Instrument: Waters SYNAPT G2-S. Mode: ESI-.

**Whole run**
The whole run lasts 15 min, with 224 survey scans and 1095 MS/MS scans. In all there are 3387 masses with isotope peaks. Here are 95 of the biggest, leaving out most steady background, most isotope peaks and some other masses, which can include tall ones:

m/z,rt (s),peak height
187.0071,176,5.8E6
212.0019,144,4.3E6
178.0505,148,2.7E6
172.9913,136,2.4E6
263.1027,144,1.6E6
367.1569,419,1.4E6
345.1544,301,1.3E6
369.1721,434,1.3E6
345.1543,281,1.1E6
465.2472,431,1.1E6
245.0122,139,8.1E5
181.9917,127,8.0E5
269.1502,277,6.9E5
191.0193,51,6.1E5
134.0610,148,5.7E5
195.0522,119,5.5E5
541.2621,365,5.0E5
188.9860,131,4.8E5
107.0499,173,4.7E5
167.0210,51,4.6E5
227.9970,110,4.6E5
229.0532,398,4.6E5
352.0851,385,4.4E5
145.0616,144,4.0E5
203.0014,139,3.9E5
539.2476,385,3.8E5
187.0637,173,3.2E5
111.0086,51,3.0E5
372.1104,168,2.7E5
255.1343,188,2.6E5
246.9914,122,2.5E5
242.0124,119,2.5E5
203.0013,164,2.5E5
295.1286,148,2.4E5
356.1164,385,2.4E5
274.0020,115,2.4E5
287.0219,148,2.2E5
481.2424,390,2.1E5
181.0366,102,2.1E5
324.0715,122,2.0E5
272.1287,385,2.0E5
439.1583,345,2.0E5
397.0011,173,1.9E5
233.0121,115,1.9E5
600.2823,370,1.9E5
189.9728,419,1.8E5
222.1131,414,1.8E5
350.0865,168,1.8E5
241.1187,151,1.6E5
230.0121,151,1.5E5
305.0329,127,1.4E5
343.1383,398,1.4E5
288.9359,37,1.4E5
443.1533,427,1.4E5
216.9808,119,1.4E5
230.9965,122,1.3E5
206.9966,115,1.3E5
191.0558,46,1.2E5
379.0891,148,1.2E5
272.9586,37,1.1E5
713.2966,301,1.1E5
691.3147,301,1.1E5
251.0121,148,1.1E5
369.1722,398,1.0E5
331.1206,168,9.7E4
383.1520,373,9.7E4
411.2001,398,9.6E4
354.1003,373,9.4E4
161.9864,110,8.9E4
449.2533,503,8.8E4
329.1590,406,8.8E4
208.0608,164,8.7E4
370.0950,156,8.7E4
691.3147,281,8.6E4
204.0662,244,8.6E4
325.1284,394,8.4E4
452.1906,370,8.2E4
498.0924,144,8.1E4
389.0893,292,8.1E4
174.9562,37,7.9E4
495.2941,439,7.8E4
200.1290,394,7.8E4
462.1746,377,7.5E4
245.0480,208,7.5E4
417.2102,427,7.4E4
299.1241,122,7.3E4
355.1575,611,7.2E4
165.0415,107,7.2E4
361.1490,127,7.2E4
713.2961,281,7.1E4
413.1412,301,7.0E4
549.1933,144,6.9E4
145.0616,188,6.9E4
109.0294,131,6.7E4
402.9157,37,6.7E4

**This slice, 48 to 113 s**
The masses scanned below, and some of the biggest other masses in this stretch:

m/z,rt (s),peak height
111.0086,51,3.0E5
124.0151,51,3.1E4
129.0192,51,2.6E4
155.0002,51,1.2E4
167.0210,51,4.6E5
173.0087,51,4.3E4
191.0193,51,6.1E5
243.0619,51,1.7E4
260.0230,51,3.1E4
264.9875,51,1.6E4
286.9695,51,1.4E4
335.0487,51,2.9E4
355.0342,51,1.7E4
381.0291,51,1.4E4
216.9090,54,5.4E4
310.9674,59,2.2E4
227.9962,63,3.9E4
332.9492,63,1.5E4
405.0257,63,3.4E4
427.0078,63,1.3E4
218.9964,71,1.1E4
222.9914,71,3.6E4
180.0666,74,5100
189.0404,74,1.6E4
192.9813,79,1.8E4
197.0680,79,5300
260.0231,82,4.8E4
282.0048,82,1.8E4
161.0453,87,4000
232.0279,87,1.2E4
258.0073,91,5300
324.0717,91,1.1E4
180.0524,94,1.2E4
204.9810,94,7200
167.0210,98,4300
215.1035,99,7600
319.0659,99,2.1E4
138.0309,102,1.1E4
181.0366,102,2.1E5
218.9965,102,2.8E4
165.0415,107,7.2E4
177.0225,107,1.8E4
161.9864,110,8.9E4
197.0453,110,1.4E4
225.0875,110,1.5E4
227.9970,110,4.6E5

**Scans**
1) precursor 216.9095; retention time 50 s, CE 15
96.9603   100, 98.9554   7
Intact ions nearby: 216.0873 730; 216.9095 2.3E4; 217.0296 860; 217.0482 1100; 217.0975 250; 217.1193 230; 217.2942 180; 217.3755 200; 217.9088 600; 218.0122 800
Reads as inorganic or metal-containing ion. A better scan would help confirm this. Confidence 0.78.

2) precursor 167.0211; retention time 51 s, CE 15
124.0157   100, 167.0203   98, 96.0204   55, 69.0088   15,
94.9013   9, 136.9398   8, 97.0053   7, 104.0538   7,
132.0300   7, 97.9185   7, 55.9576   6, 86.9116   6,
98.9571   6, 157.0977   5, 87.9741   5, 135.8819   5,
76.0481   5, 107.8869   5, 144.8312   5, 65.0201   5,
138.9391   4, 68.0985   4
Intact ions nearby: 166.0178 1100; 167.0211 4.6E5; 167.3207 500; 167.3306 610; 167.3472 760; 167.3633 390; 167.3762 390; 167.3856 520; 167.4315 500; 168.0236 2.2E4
[M-H]- of C5H4N4O3; best candidate, uncertain: Uric acid, O=c1[nH]c(=O)c2[nH]c(O)nc2[nH]1. Confidence 0.61.
Possible structures for C5H4N4O3 [M-H]- (probability): 0.61 Uric acid, O=c1[nH]c(=O)c2[nH]c(O)nc2[nH]1 | 0.09 2,4-dihydro-1H-pyrazolo[4,3-d]pyrimidine-3,5,7-trione, O=c1[nH]c(=O)c2[nH][nH]c(=O)c2[nH]1 | 0.30 other
Annotated peaks: 167.0203 C5H3N4O3- precursor | 124.0157 C4H2N3O2- (loss of HNCO) | 97.0053 C3HN2O2- (loss of C2H2N2O) | 96.0204 C3H2N3O- (loss of C2HNO2) | 69.0088 C2HN2O- (loss of C3H2N2O2)

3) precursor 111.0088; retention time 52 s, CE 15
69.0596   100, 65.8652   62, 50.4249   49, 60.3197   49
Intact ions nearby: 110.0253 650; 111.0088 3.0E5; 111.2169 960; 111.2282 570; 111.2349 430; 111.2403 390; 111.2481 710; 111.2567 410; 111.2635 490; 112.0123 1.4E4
Ion formula probably C5H3O3-. Possibly formed in the source. Some main peaks are unassigned, so the spectrum may be mixed.

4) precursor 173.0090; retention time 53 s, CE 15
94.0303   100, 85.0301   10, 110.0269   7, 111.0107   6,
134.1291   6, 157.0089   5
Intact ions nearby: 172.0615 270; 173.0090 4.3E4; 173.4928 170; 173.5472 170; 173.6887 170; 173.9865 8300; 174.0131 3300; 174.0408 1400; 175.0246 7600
Composition C6H5O6-; not identified further. Some main peaks are unassigned, so the spectrum may be mixed.

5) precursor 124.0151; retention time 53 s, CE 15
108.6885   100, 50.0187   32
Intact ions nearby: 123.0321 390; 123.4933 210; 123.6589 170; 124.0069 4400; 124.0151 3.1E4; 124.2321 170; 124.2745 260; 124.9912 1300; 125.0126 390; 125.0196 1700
Elutes with scan 2, whose fragments include this mass, so it may be a piece formed before the scan. Without that clue: Ion formula probably C4H2N3O2-. Possibly formed in the source. Some main peaks are unassigned, so the spectrum may be mixed.

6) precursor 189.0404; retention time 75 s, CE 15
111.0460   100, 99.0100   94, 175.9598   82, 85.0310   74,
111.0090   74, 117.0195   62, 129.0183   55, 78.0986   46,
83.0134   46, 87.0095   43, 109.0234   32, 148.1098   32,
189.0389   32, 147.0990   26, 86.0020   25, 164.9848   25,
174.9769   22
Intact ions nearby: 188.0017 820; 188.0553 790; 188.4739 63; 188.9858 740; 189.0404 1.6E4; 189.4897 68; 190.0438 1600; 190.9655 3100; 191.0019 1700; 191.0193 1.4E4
Composition C7H9O6-; not identified further. Confidence 0.94.
Annotated peaks: 189.0389 C7H9O6- precursor | 129.0183 C5H5O4- (loss of C2H4O2) | 117.0195 C4H5O4- (loss of C3H4O2) | 111.0460 C6H7O2- (loss of CH2O4) | 111.0090 C5H3O3- (loss of C2H6O3) | 99.0100 C4H3O3- (loss of C3H6O3) | 87.0095 C3H3O3- | 85.0310 C4H5O2- | 83.0134 C4H3O2-

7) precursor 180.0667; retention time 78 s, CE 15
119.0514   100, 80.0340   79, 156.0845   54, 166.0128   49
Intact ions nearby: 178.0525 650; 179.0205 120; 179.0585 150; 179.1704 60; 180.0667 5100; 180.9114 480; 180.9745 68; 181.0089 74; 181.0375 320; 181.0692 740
Composition C9H10NO3-; not identified further. Possibly formed in the source. Confidence 0.95.
Annotated peaks: 119.0514 C8H7O- (loss of CH3NO2) | 80.0340 CH6NO3-

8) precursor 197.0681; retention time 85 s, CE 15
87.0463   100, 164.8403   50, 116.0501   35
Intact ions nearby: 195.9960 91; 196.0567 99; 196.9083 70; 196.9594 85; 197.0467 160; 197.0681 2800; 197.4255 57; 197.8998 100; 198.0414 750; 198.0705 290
Ion formula probably C7H9N4O3-. Possibly formed in the source. Confidence 0.72.
Annotated peaks: 87.0463 C4H7O2-

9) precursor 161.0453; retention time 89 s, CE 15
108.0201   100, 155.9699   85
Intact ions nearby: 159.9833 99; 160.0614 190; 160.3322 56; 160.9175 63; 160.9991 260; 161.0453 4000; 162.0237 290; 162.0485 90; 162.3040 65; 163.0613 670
Ion formula probably C6H9O5-. A better scan would help confirm this. Some main peaks are unassigned, so the spectrum may be mixed.

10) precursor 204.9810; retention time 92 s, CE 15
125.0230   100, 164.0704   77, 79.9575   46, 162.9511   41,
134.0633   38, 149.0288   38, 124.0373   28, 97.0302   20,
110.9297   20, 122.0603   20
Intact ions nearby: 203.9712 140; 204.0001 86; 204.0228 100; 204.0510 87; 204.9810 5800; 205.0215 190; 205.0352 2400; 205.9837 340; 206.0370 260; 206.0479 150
Likely formula C6H6O6S ([M-H]-, ion C6H5O6S-). Some main peaks are unassigned, so the spectrum may be mixed.

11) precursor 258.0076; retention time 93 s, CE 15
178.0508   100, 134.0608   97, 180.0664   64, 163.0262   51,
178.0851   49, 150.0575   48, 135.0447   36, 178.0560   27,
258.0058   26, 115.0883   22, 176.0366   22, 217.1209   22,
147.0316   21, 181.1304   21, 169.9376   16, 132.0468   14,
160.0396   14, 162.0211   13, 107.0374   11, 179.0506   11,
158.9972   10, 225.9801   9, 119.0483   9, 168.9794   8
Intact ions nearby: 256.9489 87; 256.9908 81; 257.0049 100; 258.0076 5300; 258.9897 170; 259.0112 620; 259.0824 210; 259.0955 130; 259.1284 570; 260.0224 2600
Ion formula probably C9H8NO6S-. Confidence 0.81.
Annotated peaks: 258.0058 C9H8NO6S- precursor | 178.0508 C9H8NO3- (loss of SO3) | 176.0366 C9H6NO3- (loss of H2O3S) | 160.0396 C9H6NO2- (loss of H2O4S) | 150.0575 C8H8NO2- | 135.0447 C8H7O2- | 134.0608 C8H8NO- | 132.0468 C8H6NO-

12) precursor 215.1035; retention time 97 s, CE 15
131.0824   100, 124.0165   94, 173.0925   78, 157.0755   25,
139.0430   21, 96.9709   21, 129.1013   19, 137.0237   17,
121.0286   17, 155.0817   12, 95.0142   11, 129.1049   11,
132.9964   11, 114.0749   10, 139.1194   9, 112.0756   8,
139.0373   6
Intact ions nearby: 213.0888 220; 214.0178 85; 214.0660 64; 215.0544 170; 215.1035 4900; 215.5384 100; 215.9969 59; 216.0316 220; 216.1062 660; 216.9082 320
Composition C9H15N2O4-; not identified further. Confidence 0.95. Class: Carboxylic acids and derivatives.
Annotated peaks: 173.0925 C7H13N2O3- (loss of C2H2O) | 155.0817 C7H11N2O2- (loss of C2H4O2) | 137.0237 C7H5O3- | 131.0824 C5H11N2O2- (loss of C4H4O2) | 121.0286 C7H5O2- | 112.0756 C6H10NO- | 95.0142 C5H3O2-

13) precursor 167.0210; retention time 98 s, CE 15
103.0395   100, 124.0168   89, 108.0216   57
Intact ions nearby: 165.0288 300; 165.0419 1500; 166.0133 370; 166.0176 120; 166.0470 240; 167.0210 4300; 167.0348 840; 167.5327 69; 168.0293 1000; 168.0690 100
Likely formula C5H4N4O3 ([M-H]-, ion C5H3N4O3-). Confidence 0.94.
Possible structures for C5H4N4O3 [M-H]- (probability): 0.48 Uric acid, O=c1[nH]c(=O)c2[nH]c(O)nc2[nH]1 | 0.15 1-hydroxy-3,7-dihydropurine-2,6-dione, O=c1[nH]c2nc[nH]c2c(=O)n1O | 0.04 5,7-dihydro-1H-purine-2,6,8(9H)-trione, O=C1N=C2NC(=O)NC2C(=O)N1 | 0.03 7-hydroxy-1H-pyrazolo[5,4-d]pyrimidine-4,6-dione, O=c1[nH]c(=O)n(O)c2[nH]ncc12 | 0.30 other
Annotated peaks: 124.0168 C4H2N3O2- (loss of HNCO) | 108.0216 C4H2N3O- (loss of CHNO2)

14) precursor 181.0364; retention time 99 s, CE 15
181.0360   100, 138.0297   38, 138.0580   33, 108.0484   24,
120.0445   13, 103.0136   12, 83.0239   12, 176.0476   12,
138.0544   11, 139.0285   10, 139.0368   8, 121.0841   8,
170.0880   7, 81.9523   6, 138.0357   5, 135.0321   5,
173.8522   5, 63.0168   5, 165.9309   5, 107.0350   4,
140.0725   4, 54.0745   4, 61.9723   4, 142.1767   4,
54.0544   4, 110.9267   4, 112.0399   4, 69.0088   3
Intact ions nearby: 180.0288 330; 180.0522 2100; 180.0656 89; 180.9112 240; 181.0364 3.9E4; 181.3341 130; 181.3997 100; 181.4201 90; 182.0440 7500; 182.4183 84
Ion formula probably C6H5N4O3-.

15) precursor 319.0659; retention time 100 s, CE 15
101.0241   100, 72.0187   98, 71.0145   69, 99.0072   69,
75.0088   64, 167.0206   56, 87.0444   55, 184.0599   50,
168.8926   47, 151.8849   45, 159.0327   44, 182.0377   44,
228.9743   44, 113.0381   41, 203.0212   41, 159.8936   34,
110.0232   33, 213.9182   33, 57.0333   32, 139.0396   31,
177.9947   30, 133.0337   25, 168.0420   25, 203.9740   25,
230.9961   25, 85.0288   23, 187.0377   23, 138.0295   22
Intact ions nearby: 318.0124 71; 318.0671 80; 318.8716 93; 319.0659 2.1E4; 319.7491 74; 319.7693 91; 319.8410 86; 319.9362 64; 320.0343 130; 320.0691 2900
Ion formula probably C12H15O10-. Some main peaks are unassigned, so the spectrum may be mixed.

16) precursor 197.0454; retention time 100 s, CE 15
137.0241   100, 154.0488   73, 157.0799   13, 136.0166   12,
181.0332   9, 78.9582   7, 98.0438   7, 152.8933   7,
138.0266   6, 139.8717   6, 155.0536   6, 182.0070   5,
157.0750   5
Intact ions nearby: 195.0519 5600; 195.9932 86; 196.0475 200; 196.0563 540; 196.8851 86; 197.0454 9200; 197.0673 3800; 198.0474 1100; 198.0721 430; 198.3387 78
Composition C9H9O5-; not identified further. Confidence 1.00.
Annotated peaks: 137.0241 C7H5O3- (loss of C2H4O2)

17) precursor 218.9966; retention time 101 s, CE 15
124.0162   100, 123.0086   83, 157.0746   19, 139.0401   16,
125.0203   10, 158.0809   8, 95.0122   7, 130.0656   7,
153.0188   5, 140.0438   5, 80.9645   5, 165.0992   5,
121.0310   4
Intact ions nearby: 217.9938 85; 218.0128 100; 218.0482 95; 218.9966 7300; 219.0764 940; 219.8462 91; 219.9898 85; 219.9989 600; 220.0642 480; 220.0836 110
Likely formula C7H8O6S ([M-H]-, ion C7H7O6S-). Confidence 0.85.
Possible structures for C7H8O6S [M-H]- (probability): 0.05 Methylpyrogallol sulfate 1, COc1cccc(O)c1OS(=O)(=O)O | 0.05 Methylpyrogallol sulfate 2, COc1cccc(OS(=O)(=O)O)c1O | 0.05 2-methylpyrogallol sulfate, COc1c(O)cccc1OS(=O)(=O)O | 0.85 other
Annotated peaks: 153.0188 C7H5O4- (loss of H2O2S) | 139.0401 C7H7O3- (loss of SO3) | 121.0310 C7H5O2- (loss of H2O4S) | 80.9645 HO3S-

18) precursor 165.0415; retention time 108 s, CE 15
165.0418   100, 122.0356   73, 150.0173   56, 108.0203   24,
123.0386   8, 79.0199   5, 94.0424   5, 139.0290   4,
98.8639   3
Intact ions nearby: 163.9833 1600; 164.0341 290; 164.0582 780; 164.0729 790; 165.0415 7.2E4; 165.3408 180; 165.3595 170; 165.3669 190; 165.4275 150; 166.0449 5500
Composition C6H5N4O2-; not identified further. Confidence 0.98.
Annotated peaks: 165.0418 C6H5N4O2- precursor | 122.0356 C5H4N3O- (loss of HNCO) | 108.0203 C4H2N3O- (loss of C2H3NO) | 94.0424 C4H4N3- (loss of C2HNO2)

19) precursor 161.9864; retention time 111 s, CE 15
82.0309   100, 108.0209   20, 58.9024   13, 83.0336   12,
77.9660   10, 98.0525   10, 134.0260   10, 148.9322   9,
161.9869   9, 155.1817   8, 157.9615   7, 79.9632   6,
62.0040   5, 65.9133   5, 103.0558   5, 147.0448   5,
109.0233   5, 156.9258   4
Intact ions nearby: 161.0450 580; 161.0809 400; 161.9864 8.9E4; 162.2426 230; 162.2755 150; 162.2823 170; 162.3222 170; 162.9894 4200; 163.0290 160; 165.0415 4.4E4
[M-H]- of C4H5NO4S, probably Acesulfame, CC1=CC(=O)NS(=O)(=O)O1. Confidence 0.84.
Possible structures for C4H5NO4S [M-H]- (probability): 0.84 Acesulfame, CC1=CC(=O)NS(=O)(=O)O1 | 0.16 other
Annotated peaks: 161.9869 C4H4NO4S- precursor | 82.0309 C4H4NO- (loss of SO3) | 62.0040 C4N-

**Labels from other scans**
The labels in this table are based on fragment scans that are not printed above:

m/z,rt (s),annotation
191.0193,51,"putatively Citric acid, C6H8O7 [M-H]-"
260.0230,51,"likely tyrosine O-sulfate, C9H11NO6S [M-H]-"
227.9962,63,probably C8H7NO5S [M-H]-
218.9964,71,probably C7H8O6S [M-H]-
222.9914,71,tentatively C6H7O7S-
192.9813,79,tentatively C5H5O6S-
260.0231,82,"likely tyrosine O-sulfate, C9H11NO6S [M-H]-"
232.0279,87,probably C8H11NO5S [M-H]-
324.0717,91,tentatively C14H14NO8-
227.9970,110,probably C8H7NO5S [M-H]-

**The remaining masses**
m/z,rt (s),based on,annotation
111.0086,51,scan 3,tentatively C5H3O3- (the spectrum may be mixed)
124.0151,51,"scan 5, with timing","C4H2N3O2-, probably an in-source fragment of the molecule that gives 167.0210 (tentatively Uric acid)"
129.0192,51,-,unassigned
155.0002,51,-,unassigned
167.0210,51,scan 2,"tentatively Uric acid, C5H4N4O3 [M-H]-"
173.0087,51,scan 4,probably C6H5O6- (the spectrum may be mixed)
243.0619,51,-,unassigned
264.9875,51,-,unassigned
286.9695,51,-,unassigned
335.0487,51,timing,probably [2M-H]- of the molecule that gives 167.0210 (tentatively Uric acid)
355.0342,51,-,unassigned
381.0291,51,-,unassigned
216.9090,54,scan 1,probably an inorganic or metal-containing ion
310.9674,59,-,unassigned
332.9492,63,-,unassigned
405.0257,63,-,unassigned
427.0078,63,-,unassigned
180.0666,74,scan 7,C9H10NO3-
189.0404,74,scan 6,C7H9O6-
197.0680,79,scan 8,tentatively C7H9N4O3-
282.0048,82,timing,probably [M+Na-2H]- of the molecule that gives 260.0231 (likely tyrosine O-sulfate)
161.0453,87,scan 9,tentatively C6H9O5- (the spectrum may be mixed)
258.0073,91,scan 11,tentatively C9H8NO6S-
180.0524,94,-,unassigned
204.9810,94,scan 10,probably C6H6O6S [M-H]- (the spectrum may be mixed)
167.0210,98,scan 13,probably C5H4N4O3 [M-H]-
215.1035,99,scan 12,C9H15N2O4-
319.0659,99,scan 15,tentatively C12H15O10- (the spectrum may be mixed)
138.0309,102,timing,probably an in-source fragment of the molecule that gives 181.0366 (tentatively C6H5N4O3-)
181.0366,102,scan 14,tentatively C6H5N4O3-
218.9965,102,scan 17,probably C7H8O6S [M-H]-
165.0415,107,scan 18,C6H5N4O2-
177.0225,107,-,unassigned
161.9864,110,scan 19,"likely Acesulfame, C4H5NO4S [M-H]-"
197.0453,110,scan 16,C9H9O5-
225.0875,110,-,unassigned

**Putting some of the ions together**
- At 51 s, 3 masses probably come from one molecule, tentatively Uric acid (C5H4N4O3): 167.0210 [M-H]-, 335.0487 [2M-H]- and 124.0151 fragment.
- At 82 s, 2 masses probably come from one molecule, likely tyrosine O-sulfate (C9H11NO6S): 260.0231 [M-H]- and 282.0048 [M+Na-2H]-.